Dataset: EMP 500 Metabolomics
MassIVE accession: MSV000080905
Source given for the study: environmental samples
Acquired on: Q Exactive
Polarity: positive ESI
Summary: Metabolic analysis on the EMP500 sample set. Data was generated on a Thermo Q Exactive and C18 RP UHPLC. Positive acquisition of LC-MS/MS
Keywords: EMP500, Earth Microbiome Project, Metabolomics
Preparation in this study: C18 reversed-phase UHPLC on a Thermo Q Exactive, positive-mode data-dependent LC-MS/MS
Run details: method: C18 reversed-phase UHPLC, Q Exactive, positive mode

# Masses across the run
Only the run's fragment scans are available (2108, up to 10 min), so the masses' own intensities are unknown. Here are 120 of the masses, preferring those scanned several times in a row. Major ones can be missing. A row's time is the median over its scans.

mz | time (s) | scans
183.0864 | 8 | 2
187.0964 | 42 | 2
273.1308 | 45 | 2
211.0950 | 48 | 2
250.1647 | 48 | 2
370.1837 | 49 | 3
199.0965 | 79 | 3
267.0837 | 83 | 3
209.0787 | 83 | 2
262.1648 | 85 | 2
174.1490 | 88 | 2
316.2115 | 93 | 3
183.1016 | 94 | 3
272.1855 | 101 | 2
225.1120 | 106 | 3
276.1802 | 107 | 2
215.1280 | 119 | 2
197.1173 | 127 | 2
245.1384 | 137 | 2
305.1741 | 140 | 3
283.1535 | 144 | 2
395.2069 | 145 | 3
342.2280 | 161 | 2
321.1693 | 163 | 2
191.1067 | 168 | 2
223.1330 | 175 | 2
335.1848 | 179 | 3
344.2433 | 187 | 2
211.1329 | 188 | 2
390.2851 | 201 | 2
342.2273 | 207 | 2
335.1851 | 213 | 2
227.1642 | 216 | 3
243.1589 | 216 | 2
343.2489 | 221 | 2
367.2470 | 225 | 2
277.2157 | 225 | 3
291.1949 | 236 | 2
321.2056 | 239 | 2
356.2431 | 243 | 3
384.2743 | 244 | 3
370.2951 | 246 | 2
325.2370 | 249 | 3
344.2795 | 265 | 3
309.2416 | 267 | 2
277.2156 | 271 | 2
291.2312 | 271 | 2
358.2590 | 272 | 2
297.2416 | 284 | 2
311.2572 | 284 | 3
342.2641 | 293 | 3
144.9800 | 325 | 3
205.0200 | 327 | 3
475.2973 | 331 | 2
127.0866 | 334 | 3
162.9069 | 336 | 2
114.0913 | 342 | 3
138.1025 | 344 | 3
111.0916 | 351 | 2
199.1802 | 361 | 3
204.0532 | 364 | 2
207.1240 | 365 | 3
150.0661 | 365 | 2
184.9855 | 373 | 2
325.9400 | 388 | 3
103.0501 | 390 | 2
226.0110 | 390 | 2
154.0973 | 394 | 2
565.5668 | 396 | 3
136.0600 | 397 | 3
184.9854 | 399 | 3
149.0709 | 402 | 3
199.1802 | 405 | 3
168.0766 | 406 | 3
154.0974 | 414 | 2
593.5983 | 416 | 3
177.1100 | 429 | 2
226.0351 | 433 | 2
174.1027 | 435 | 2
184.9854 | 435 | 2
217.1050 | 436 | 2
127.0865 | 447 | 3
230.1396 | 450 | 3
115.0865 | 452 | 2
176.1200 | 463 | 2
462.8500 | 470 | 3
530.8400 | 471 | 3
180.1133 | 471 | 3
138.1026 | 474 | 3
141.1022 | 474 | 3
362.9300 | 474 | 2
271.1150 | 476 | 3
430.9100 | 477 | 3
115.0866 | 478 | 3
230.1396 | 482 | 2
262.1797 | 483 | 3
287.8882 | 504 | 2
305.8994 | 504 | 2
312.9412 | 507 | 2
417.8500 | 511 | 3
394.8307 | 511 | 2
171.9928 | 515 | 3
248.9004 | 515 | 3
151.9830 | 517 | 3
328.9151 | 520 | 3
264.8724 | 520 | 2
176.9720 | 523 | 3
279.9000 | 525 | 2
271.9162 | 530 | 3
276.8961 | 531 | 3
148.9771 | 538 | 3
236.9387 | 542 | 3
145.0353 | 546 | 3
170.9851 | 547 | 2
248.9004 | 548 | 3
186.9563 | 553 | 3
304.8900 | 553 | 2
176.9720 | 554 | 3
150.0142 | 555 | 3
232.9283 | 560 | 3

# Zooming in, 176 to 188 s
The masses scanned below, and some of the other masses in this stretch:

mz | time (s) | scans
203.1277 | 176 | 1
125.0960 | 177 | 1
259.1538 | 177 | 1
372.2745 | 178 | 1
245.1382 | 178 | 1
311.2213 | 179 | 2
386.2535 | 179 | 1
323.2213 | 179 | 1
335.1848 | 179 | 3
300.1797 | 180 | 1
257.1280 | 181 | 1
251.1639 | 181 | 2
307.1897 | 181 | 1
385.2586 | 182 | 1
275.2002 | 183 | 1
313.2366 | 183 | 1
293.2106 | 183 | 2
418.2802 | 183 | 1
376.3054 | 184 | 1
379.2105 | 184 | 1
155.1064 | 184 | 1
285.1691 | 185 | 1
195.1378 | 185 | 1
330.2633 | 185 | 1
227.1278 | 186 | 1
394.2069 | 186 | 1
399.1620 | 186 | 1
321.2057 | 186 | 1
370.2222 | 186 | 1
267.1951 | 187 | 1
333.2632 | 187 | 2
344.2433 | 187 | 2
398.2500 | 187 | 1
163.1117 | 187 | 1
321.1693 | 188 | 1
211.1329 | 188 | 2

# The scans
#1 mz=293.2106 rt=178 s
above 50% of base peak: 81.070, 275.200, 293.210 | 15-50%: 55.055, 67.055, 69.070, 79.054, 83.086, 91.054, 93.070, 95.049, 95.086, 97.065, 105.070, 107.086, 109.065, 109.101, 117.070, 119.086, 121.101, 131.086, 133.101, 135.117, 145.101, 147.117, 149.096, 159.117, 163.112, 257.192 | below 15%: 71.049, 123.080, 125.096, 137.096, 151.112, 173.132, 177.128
Ion formula C18H29O3+; adduct and structure open. Likely class: Fatty Acyls.
Peaks: m/z 55.055 C4H7+; m/z 67.055 C5H7+; m/z 69.070 C5H9+; m/z 71.049 C4H7O+; m/z 79.054 C6H7+; m/z 81.070 C6H9+; m/z 83.086 C6H11+; m/z 91.054 C7H7+; m/z 93.070 C7H9+; m/z 95.049 C6H7O+ loss of C12H22O2; m/z 95.086 C7H11+ loss of C11H18O3; m/z 97.065 C6H9O+ loss of C12H20O2; m/z 105.070 C8H9+ loss of C10H20O3; m/z 107.086 C8H11+ loss of C10H18O3; m/z 109.065 C7H9O+ loss of C11H20O2; m/z 109.101 C8H13+ loss of C10H16O3; m/z 117.070 C9H9+ loss of C9H20O3; m/z 119.086 C9H11+ loss of C9H18O3; m/z 121.101 C9H13+ loss of C9H16O3; m/z 123.080 C8H11O+ loss of C10H18O2; m/z 125.096 C8H13O+ loss of C10H16O2; m/z 131.086 C10H11+ loss of C8H18O3; m/z 133.101 C10H13+ loss of C8H16O3; m/z 135.117 C10H15+ loss of C8H14O3; m/z 137.096 C9H13O+ loss of C9H16O2; m/z 145.101 C11H13+ loss of C7H16O3; m/z 147.117 C11H15+ loss of C7H14O3; m/z 149.096 C10H13O+ loss of C8H16O2; m/z 151.112 C10H15O+ loss of C8H14O2; m/z 159.117 C12H15+ loss of C6H14O3; m/z 163.112 C11H15O+ loss of C7H14O2; m/z 173.132 C13H17+ loss of C5H12O3; m/z 177.128 C12H17O+ loss of C6H12O2; m/z 257.192 C18H25O+ loss of 2 H2O; m/z 275.200 C18H27O2+ loss of H2O; m/z 293.210 C18H29O3+ precursor

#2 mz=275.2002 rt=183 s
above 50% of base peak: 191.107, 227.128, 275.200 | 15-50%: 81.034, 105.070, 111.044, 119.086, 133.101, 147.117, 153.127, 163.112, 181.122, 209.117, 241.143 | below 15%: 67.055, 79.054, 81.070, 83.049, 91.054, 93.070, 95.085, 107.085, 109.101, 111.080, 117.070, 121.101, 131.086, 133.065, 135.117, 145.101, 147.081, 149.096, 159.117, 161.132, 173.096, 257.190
Ion formula C18H27O2+; adduct and structure open. May be an in-source fragment.
Peaks: m/z 67.055 C5H7+; m/z 79.054 C6H7+ loss of C12H20O2; m/z 81.034 C5H5O+ loss of C13H22O; m/z 81.070 C6H9+ loss of C12H18O2; m/z 83.049 C5H7O+ loss of C13H20O; m/z 91.054 C7H7+ loss of C11H20O2; m/z 93.070 C7H9+ loss of C11H18O2; m/z 95.085 C7H11+ loss of C11H16O2; m/z 105.070 C8H9+ loss of C10H18O2; m/z 107.085 C8H11+ loss of C10H16O2; m/z 109.101 C8H13+ loss of C10H14O2; m/z 111.044 C6H7O2+ loss of C12H20; m/z 111.080 C7H11O+ loss of C11H16O; m/z 117.070 C9H9+ loss of C9H18O2; m/z 119.086 C9H11+ loss of C9H16O2; m/z 121.101 C9H13+ loss of C9H14O2; m/z 131.086 C10H11+ loss of C8H16O2; m/z 133.065 C9H9O+ loss of C9H18O; m/z 133.101 C10H13+ loss of C8H14O2; m/z 135.117 C10H15+ loss of C8H12O2; m/z 145.101 C11H13+ loss of C7H14O2; m/z 147.081 C10H11O+ loss of C8H16O; m/z 147.117 C11H15+ loss of C7H12O2; m/z 149.096 C10H13O+ loss of C8H14O; m/z 153.127 C10H17O+ loss of C8H10O; m/z 159.117 C12H15+ loss of C6H12O2; m/z 161.132 C12H17+ loss of C6H10O2; m/z 163.112 C11H15O+ loss of C7H12O; m/z 173.096 C12H13O+ loss of C6H14O; m/z 181.122 C11H17O2+ loss of C7H10; m/z 191.107 C12H15O2+ loss of C6H12; m/z 257.190 C18H25O+ loss of H2O; m/z 275.200 C18H27O2+ precursor

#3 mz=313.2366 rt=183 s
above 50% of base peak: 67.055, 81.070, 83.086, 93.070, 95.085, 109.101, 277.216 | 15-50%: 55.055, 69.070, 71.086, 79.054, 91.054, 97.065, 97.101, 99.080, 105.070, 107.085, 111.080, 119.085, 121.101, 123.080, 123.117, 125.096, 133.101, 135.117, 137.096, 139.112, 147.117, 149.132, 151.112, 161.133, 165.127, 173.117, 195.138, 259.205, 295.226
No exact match. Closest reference: FA 18:2;O3 ([M+H-H2O]+ 311.2217), shifted by +2.0157 (+H2). Ion formula C18H33O4+. Suggests two more hydrogens (a reduced form). The scaffold is a hypothesis.
Peaks: m/z 55.055 C4H7+; m/z 67.055 C5H7+; m/z 69.070 C5H9+; m/z 71.086 C5H11+; m/z 79.054 C6H7+; m/z 81.070 C6H9+; m/z 83.086 C6H11+; m/z 91.054 C7H7+; m/z 93.070 C7H9+; m/z 95.085 C7H11+; m/z 97.065 C6H9O+; m/z 97.101 C7H13+; m/z 99.080 C6H11O+; m/z 105.070 C8H9+; m/z 107.085 C8H11+; m/z 109.101 C8H13+; m/z 111.080 C7H11O+; m/z 119.085 C9H11+; m/z 121.101 C9H13+ loss of C9H20O4; m/z 123.080 C8H11O+ loss of C10H22O3; m/z 123.117 C9H15+ loss of C9H18O4; m/z 125.096 C8H13O+ loss of C10H20O3; m/z 133.101 C10H13+; m/z 135.117 C10H15+ loss of C8H18O4; m/z 137.096 C9H13O+ loss of C9H20O3; m/z 139.112 C9H15O+ loss of C9H18O3; m/z 147.117 C11H15+; m/z 149.132 C11H17+ loss of C7H16O4; m/z 151.112 C10H15O+ loss of C8H18O3; m/z 161.133 C12H17+; m/z 165.127 C11H17O+ loss of C7H16O3; m/z 195.138 C12H19O2+ loss of C6H14O2; m/z 259.205 C18H27O+ loss of 3 H2O; m/z 277.216 C18H29O2+ loss of 2 H2O; m/z 295.226 C18H31O3+ loss of H2O

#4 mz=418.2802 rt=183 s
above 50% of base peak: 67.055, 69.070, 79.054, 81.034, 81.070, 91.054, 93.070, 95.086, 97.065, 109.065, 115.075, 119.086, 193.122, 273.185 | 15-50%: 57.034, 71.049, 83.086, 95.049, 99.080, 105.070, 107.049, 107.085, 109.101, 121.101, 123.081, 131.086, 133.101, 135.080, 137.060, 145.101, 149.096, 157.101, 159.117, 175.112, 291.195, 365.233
Ion formula C21H40NO7+; adduct and structure open.
Peaks: m/z 57.034 C3H5O+; m/z 67.055 C5H7+; m/z 69.070 C5H9+; m/z 71.049 C4H7O+; m/z 79.054 C6H7+; m/z 81.034 C5H5O+; m/z 81.070 C6H9+; m/z 83.086 C6H11+; m/z 91.054 C7H7+; m/z 93.070 C7H9+; m/z 95.049 C6H7O+; m/z 95.086 C7H11+; m/z 97.065 C6H9O+; m/z 99.080 C6H11O+; m/z 105.070 C8H9+; m/z 107.049 C7H7O+; m/z 107.085 C8H11+; m/z 109.065 C7H9O+; m/z 109.101 C8H13+; m/z 115.075 C6H11O2+; m/z 119.086 C9H11+; m/z 121.101 C9H13+; m/z 123.081 C8H11O+; m/z 131.086 C10H11+; m/z 133.101 C10H13+; m/z 135.080 C9H11O+; m/z 137.060 C8H9O2+; m/z 145.101 C11H13+; m/z 149.096 C10H13O+; m/z 157.101 C12H13+; m/z 159.117 C12H15+; m/z 175.112 C12H15O+; m/z 193.122 C12H17O2+; m/z 273.185 C18H25O2+; m/z 291.195 C18H27O3+; m/z 365.233 C21H33O5+ loss of 2 H2O + NH3

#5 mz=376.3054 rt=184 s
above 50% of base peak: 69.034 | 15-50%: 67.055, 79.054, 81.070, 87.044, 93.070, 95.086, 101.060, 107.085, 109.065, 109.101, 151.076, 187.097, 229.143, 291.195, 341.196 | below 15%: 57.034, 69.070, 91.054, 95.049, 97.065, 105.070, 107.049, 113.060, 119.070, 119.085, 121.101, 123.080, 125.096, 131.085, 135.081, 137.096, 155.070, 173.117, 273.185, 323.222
Best ion formula, uncertain: C20H42NO5+. This ion alone may not settle the call.
Peaks: m/z 57.034 C3H5O+; m/z 67.055 C5H7+; m/z 69.034 C4H5O+; m/z 69.070 C5H9+; m/z 79.054 C6H7+; m/z 81.070 C6H9+; m/z 87.044 C4H7O2+; m/z 91.054 C7H7+; m/z 93.070 C7H9+; m/z 95.049 C6H7O+; m/z 95.086 C7H11+; m/z 97.065 C6H9O+; m/z 101.060 C5H9O2+; m/z 105.070 C8H9+; m/z 107.049 C7H7O+; m/z 107.085 C8H11+; m/z 109.065 C7H9O+; m/z 109.101 C8H13+; m/z 113.060 C6H9O2+; m/z 119.070 C5H11O3+; m/z 119.085 C9H11+; m/z 121.101 C9H13+; m/z 123.080 C8H11O+; m/z 125.096 C8H13O+; m/z 131.085 C10H11+; m/z 135.081 C9H11O+; m/z 137.096 C9H13O+; m/z 151.076 C9H11O2+; m/z 155.070 C8H11O3+; m/z 173.117 C9H17O3+; m/z 187.097 C9H15O4+

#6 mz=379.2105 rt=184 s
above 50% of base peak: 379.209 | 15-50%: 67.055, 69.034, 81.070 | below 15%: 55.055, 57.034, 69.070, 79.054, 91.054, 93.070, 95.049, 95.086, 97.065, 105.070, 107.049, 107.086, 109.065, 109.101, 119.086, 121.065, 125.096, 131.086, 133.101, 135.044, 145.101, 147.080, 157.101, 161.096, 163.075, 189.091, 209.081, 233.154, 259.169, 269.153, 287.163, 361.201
Best ion formula, uncertain: C21H31O6+.
Peaks: m/z 55.055 C4H7+; m/z 57.034 C3H5O+; m/z 67.055 C5H7+; m/z 69.034 C4H5O+; m/z 69.070 C5H9+; m/z 79.054 C6H7+; m/z 81.070 C6H9+; m/z 91.054 C7H7+; m/z 93.070 C7H9+; m/z 95.049 C6H7O+; m/z 95.086 C7H11+; m/z 97.065 C6H9O+; m/z 105.070 C8H9+; m/z 107.049 C7H7O+; m/z 107.086 C8H11+; m/z 109.065 C7H9O+; m/z 109.101 C8H13+; m/z 119.086 C9H11+; m/z 121.065 C8H9O+; m/z 125.096 C8H13O+; m/z 131.086 C10H11+; m/z 133.101 C10H13+; m/z 135.044 C8H7O2+; m/z 145.101 C11H13+; m/z 147.080 C10H11O+; m/z 157.101 C12H13+; m/z 161.096 C11H13O+; m/z 163.075 C10H11O2+; m/z 189.091 C12H13O2+ loss of C9H18O4; m/z 209.081 C11H13O4+ loss of C10H18O2; m/z 233.154 C15H21O2+ loss of C6H10O4; m/z 259.169 C17H23O2+ loss of C4H8O4; m/z 269.153 C18H21O2+; m/z 287.163 C18H23O3+ loss of C3H8O3; m/z 361.201 C21H29O5+ loss of H2O; m/z 379.209 C21H31O6+ precursor

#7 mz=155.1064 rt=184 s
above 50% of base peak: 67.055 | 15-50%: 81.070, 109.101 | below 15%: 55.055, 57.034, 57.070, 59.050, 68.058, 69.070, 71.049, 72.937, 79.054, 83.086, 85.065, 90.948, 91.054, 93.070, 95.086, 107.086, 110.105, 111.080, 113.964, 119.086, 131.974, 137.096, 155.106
Ion formula C9H15O2+; adduct and structure open.
Peaks: m/z 55.055 C4H7+ loss of C5H8O2; m/z 57.034 C3H5O+ loss of C6H10O; m/z 59.050 C3H7O+ loss of C6H8O; m/z 67.055 C5H7+ loss of C4H8O2; m/z 71.049 C4H7O+ loss of C5H8O; m/z 81.070 C6H9+ loss of C3H6O2; m/z 83.086 C6H11+ loss of C3H4O2; m/z 91.054 C7H7+; m/z 95.086 C7H11+ loss of C2H4O2; m/z 109.101 C8H13+ loss of CH2O2; m/z 111.080 C7H11O+ loss of C2H4O; m/z 155.106 C9H15O2+ precursor

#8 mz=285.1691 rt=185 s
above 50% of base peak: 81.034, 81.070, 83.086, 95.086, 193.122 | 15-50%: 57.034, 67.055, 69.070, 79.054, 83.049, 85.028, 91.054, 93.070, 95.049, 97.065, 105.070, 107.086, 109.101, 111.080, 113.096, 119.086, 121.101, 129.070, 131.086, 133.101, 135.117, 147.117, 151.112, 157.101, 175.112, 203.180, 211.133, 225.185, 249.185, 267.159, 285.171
Likely formula C15H24O5 ([M+H]+, ion C15H25O5+).
Peaks: m/z 57.034 C3H5O+; m/z 67.055 C5H7+; m/z 69.070 C5H9+; m/z 79.054 C6H7+; m/z 81.034 C5H5O+; m/z 81.070 C6H9+; m/z 83.049 C5H7O+; m/z 83.086 C6H11+; m/z 85.028 C4H5O2+; m/z 91.054 C7H7+ loss of C8H18O5; m/z 93.070 C7H9+ loss of C8H16O5; m/z 95.049 C6H7O+ loss of C9H18O4; m/z 95.086 C7H11+ loss of C8H14O5; m/z 97.065 C6H9O+ loss of C9H16O4; m/z 105.070 C8H9+ loss of C7H16O5; m/z 107.086 C8H11+ loss of C7H14O5; m/z 109.101 C8H13+ loss of C7H12O5; m/z 111.080 C7H11O+ loss of C8H14O4; m/z 113.096 C7H13O+ loss of C8H12O4; m/z 119.086 C9H11+ loss of C6H14O5; m/z 121.101 C9H13+ loss of C6H12O5; m/z 129.070 C10H9+; m/z 131.086 C10H11+; m/z 133.101 C10H13+ loss of C5H12O5; m/z 135.117 C10H15+ loss of C5H10O5; m/z 147.117 C11H15+ loss of C4H10O5; m/z 151.112 C10H15O+ loss of C5H10O4; m/z 157.101 C12H13+; m/z 175.112 C12H15O+; m/z 193.122 C12H17O2+ loss of C3H8O3; m/z 211.133 C12H19O3+ loss of C3H6O2; m/z 267.159 C15H23O4+ loss of H2O; m/z 285.171 C15H25O5+ precursor
Structure candidates for C15H24O5 [M+H]+, most likely first: O=C(CCCCCCCc1ccco1)OCC(O)CO (in silico) 11%; CCC=CCC1C(=O)CCC1CC(=O)OCC(O)CO 10%; none of these 79%

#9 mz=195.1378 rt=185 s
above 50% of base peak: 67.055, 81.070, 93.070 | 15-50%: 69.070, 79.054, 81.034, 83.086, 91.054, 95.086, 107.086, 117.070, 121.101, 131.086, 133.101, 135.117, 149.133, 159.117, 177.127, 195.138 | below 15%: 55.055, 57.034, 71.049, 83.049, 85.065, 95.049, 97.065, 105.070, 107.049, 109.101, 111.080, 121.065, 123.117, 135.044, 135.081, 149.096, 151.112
Ion formula C12H19O2+; adduct and structure open.
Peaks: m/z 55.055 C4H7+ loss of C8H12O2; m/z 57.034 C3H5O+ loss of C9H14O; m/z 67.055 C5H7+ loss of C7H12O2; m/z 69.070 C5H9+ loss of C7H10O2; m/z 71.049 C4H7O+ loss of C8H12O; m/z 79.054 C6H7+ loss of C6H12O2; m/z 81.034 C5H5O+ loss of C7H14O; m/z 81.070 C6H9+ loss of C6H10O2; m/z 83.049 C5H7O+ loss of C7H12O; m/z 83.086 C6H11+ loss of C6H8O2; m/z 85.065 C5H9O+ loss of C7H10O; m/z 91.054 C7H7+ loss of C5H12O2; m/z 93.070 C7H9+ loss of C5H10O2; m/z 95.049 C6H7O+ loss of C6H12O; m/z 95.086 C7H11+ loss of C5H8O2; m/z 97.065 C6H9O+ loss of C6H10O; m/z 105.070 C8H9+ loss of C4H10O2; m/z 107.049 C7H7O+ loss of C5H12O; m/z 107.086 C8H11+ loss of C4H8O2; m/z 109.101 C8H13+ loss of C4H6O2; m/z 111.080 C7H11O+ loss of C5H8O; m/z 117.070 C9H9+; m/z 121.065 C8H9O+ loss of C4H10O; m/z 121.101 C9H13+ loss of C3H6O2; m/z 123.117 C9H15+ loss of C3H4O2; m/z 131.086 C10H11+; m/z 133.101 C10H13+ loss of C2H6O2; m/z 135.081 C9H11O+ loss of C3H8O; m/z 135.117 C10H15+ loss of C2H4O2; m/z 149.096 C10H13O+ loss of C2H6O; m/z 149.133 C11H17+ loss of CH2O2; m/z 151.112 C10H15O+ loss of C2H4O; m/z 159.117 C12H15+ loss of 2 H2O; m/z 177.127 C12H17O+ loss of H2O; m/z 195.138 C12H19O2+ precursor

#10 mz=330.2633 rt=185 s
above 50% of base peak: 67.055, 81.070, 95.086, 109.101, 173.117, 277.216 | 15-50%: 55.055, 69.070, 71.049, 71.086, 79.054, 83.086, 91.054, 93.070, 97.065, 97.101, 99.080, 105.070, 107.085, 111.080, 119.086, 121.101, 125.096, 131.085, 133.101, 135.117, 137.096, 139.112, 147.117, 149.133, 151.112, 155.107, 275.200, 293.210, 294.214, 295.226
Likely formula C18H32O4 ([M+NH4]+, ion C18H36NO4+).
Peaks: m/z 55.055 C4H7+; m/z 67.055 C5H7+; m/z 69.070 C5H9+; m/z 71.049 C4H7O+; m/z 71.086 C5H11+; m/z 79.054 C6H7+; m/z 81.070 C6H9+; m/z 83.086 C6H11+; m/z 91.054 C7H7+; m/z 93.070 C7H9+; m/z 95.086 C7H11+; m/z 97.065 C6H9O+; m/z 97.101 C7H13+; m/z 99.080 C6H11O+; m/z 105.070 C8H9+; m/z 107.085 C8H11+; m/z 109.101 C8H13+; m/z 111.080 C7H11O+; m/z 119.086 C9H11+; m/z 121.101 C9H13+; m/z 125.096 C8H13O+; m/z 131.085 C10H11+; m/z 133.101 C10H13+; m/z 135.117 C10H15+; m/z 137.096 C9H13O+; m/z 139.112 C9H15O+ loss of C9H21NO3; m/z 147.117 C11H15+; m/z 149.133 C11H17+; m/z 151.112 C10H15O+; m/z 155.107 C9H15O2+ loss of C9H21NO2; m/z 173.117 C9H17O3+ loss of C9H19NO; m/z 277.216 C18H29O2+ loss of 2 H2O + NH3; m/z 295.226 C18H31O3+ loss of H2O + NH3

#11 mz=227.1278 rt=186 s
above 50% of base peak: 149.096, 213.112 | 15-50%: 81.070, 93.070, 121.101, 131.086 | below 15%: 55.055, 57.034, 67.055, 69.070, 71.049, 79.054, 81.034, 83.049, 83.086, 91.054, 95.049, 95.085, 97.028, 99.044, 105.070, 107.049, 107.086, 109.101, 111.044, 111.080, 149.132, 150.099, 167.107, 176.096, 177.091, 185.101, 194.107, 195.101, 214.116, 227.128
Likely formula C12H18O4 ([M+H]+, ion C12H19O4+).
Peaks: m/z 67.055 C5H7+ loss of C7H12O4; m/z 69.070 C5H9+ loss of C7H10O4; m/z 79.054 C6H7+ loss of C6H12O4; m/z 81.070 C6H9+ loss of C6H10O4; m/z 93.070 C7H9+ loss of C5H10O4; m/z 95.085 C7H11+ loss of C5H8O4; m/z 105.070 C8H9+ loss of C4H10O4; m/z 107.049 C7H7O+ loss of C5H12O3; m/z 107.086 C8H11+ loss of C4H8O4; m/z 121.101 C9H13+ loss of C3H6O4; m/z 131.086 C10H11+; m/z 149.096 C10H13O+ loss of C2H6O3; m/z 167.107 C10H15O2+ loss of C2H4O2; m/z 195.101 C11H15O3+ loss of CH4O; m/z 213.112 C11H17O4+ loss of CH2; m/z 227.128 C12H19O4+ precursor

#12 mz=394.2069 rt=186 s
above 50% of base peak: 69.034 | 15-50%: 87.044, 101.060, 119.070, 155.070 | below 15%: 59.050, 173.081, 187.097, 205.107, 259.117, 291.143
Likely formula C17H28O9 ([M+NH4]+, ion C17H32NO9+). Likely class: Carboxylic acids and derivatives.
Peaks: m/z 59.050 C3H7O+; m/z 69.034 C4H5O+; m/z 87.044 C4H7O2+; m/z 101.060 C5H9O2+; m/z 119.070 C5H11O3+; m/z 155.070 C8H11O3+; m/z 173.081 C8H13O4+; m/z 187.097 C9H15O4+; m/z 205.107 C9H17O5+ loss of C8H15NO4; m/z 259.117 C12H19O6+ loss of C5H13NO3; m/z 291.143 C13H23O7+ loss of C4H9NO2
Structure candidates for C17H28O9 [M+NH4]+, most likely first: COC(=O)CC(C)OC(=O)CC(C)OC(=O)CC(C)OC(=O)CC(C)O (in silico) 18%; none of these 82%

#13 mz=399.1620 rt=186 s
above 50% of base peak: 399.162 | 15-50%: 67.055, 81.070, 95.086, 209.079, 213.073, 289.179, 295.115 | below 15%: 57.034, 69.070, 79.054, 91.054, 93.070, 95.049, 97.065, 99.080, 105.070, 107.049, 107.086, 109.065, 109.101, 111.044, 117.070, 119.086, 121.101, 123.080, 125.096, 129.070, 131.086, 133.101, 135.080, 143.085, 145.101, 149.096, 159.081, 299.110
Elutes with scan 12, and together they fit one molecule, C17H28O9, as [M+NH4]+ there and [M+Na]+ here. That would make the ion C17H28NaO9+.
Peaks: m/z 57.034 C3H5O+; m/z 67.055 C5H7+; m/z 69.070 C5H9+; m/z 79.054 C6H7+; m/z 81.070 C6H9+; m/z 91.054 C7H7+; m/z 93.070 C7H9+; m/z 95.049 C6H7O+; m/z 95.086 C7H11+; m/z 97.065 C6H9O+; m/z 99.080 C6H11O+; m/z 105.070 C8H9+; m/z 107.049 C7H7O+; m/z 107.086 C8H11+; m/z 109.065 C7H9O+; m/z 109.101 C8H13+; m/z 111.044 C6H7O2+; m/z 117.070 C9H9+; m/z 119.086 C9H11+; m/z 121.101 C9H13+; m/z 123.080 C8H11O+; m/z 125.096 C8H13O+; m/z 129.070 C10H9+; m/z 131.086 C10H11+; m/z 133.101 C10H13+; m/z 135.080 C9H11O+; m/z 143.085 C11H11+; m/z 145.101 C11H13+; m/z 149.096 C10H13O+; m/z 159.081 C11H11O+; m/z 209.079 C9H14NaO4+ loss of C8H14O5; m/z 213.073 C8H14NaO5+ loss of C9H14O4; m/z 295.115 C13H20NaO6+ loss of C4H8O3; m/z 299.110 C12H20NaO7+ loss of C5H8O2; m/z 399.162 C17H28NaO9+ precursor
Structure candidates for C17H28O9 [M+Na]+, most likely first: COC(=O)CC(C)OC(=O)CC(C)OC(=O)CC(C)OC(=O)CC(C)O (in silico) 15%; COC(C)CC(=O)OC(C)CC(=O)OC(C)CC(=O)OC(C)CC(=O)O (in silico) 3%; none of these 82%

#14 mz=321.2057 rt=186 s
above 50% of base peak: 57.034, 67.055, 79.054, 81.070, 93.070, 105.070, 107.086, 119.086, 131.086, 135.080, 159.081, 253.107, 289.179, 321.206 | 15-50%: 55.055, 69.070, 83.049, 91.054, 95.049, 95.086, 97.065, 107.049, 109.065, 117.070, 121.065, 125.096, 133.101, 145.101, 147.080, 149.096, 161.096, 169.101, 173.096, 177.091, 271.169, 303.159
A weak lead: FA 18:5;O2 methyl ester, C19H28O4, [M+H]+.
Peaks: m/z 55.055 C4H7+; m/z 57.034 C3H5O+; m/z 67.055 C5H7+; m/z 69.070 C5H9+; m/z 79.054 C6H7+; m/z 81.070 C6H9+; m/z 83.049 C5H7O+; m/z 91.054 C7H7+; m/z 93.070 C7H9+; m/z 95.049 C6H7O+; m/z 95.086 C7H11+; m/z 97.065 C6H9O+; m/z 105.070 C8H9+; m/z 107.049 C7H7O+; m/z 107.086 C8H11+; m/z 109.065 C7H9O+; m/z 117.070 C9H9+; m/z 119.086 C9H11+; m/z 121.065 C8H9O+; m/z 125.096 C8H13O+ loss of C11H16O3; m/z 131.086 C10H11+ loss of C9H18O4; m/z 133.101 C10H13+ loss of C9H16O4; m/z 135.080 C9H11O+ loss of C10H18O3; m/z 145.101 C11H13+ loss of C8H16O4; m/z 147.080 C10H11O+ loss of C9H18O3; m/z 149.096 C10H13O+ loss of C9H16O3; m/z 159.081 C11H11O+ loss of C8H18O3; m/z 161.096 C11H13O+ loss of C8H16O3; m/z 169.101 C13H13+; m/z 173.096 C12H13O+ loss of C7H16O3; m/z 177.091 C11H13O2+ loss of C8H16O2; m/z 271.169 C18H23O2+; m/z 289.179 C18H25O3+ loss of CH4O; m/z 321.206 C19H29O4+ precursor

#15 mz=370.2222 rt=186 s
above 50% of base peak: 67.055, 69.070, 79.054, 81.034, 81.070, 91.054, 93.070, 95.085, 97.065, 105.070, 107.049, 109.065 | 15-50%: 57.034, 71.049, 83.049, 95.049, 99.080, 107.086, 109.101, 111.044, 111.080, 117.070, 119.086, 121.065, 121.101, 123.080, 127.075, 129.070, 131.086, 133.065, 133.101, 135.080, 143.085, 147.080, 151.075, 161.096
Best ion formula, uncertain: C19H32NO6+.
Peaks: m/z 57.034 C3H5O+; m/z 67.055 C5H7+; m/z 69.070 C5H9+; m/z 71.049 C4H7O+; m/z 79.054 C6H7+; m/z 81.034 C5H5O+; m/z 81.070 C6H9+; m/z 83.049 C5H7O+; m/z 91.054 C7H7+; m/z 93.070 C7H9+; m/z 95.049 C6H7O+; m/z 95.085 C7H11+; m/z 97.065 C6H9O+; m/z 99.080 C6H11O+; m/z 105.070 C8H9+; m/z 107.049 C7H7O+; m/z 107.086 C8H11+; m/z 109.065 C7H9O+; m/z 109.101 C8H13+; m/z 111.044 C6H7O2+; m/z 111.080 C7H11O+; m/z 117.070 C9H9+; m/z 119.086 C9H11+; m/z 121.065 C8H9O+; m/z 121.101 C9H13+; m/z 123.080 C8H11O+; m/z 127.075 C7H11O2+; m/z 129.070 C10H9+; m/z 131.086 C10H11+; m/z 133.065 C9H9O+; m/z 133.101 C10H13+; m/z 135.080 C9H11O+; m/z 143.085 C11H11+; m/z 147.080 C10H11O+; m/z 151.075 C9H11O2+; m/z 161.096 C11H13O+

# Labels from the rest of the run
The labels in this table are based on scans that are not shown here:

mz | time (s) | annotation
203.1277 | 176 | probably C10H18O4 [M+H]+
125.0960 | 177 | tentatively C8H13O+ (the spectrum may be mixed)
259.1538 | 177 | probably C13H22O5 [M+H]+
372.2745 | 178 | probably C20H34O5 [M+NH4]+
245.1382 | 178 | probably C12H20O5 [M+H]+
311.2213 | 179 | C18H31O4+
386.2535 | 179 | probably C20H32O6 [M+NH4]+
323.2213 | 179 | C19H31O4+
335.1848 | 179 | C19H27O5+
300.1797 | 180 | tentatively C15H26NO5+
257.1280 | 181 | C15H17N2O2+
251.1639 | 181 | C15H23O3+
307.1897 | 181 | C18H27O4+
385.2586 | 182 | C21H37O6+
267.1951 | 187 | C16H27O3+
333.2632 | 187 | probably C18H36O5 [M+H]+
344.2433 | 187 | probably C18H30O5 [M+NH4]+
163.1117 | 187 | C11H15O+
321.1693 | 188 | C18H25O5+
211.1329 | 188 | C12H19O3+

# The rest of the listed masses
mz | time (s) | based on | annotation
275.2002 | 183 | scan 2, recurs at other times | C18H27O2+ (perhaps background, or a peak's tail)
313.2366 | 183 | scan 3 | C18H33O4+
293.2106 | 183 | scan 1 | C18H29O3+
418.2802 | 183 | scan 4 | C21H40NO7+
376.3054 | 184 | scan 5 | tentatively C20H42NO5+
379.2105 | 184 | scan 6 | tentatively C21H31O6+
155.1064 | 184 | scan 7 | C9H15O2+
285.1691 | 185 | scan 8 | probably C15H24O5 [M+H]+
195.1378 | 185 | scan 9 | C12H19O2+
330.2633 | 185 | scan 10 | probably C18H32O4 [M+NH4]+
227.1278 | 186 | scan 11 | probably C12H18O4 [M+H]+
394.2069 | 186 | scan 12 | probably C17H28O9 [M+NH4]+
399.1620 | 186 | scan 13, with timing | probably [M+Na]+ of the molecule that gives 394.2069 (C17H28O9)
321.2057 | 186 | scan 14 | tentatively FA 18:5;O2 methyl ester, C19H28O4 [M+H]+
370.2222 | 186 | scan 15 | tentatively C19H32NO6+
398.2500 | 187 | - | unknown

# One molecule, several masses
- At 186 s, 2 masses probably come from one molecule, C17H28O9: 394.2069 [M+NH4]+ and 399.1620 [M+Na]+.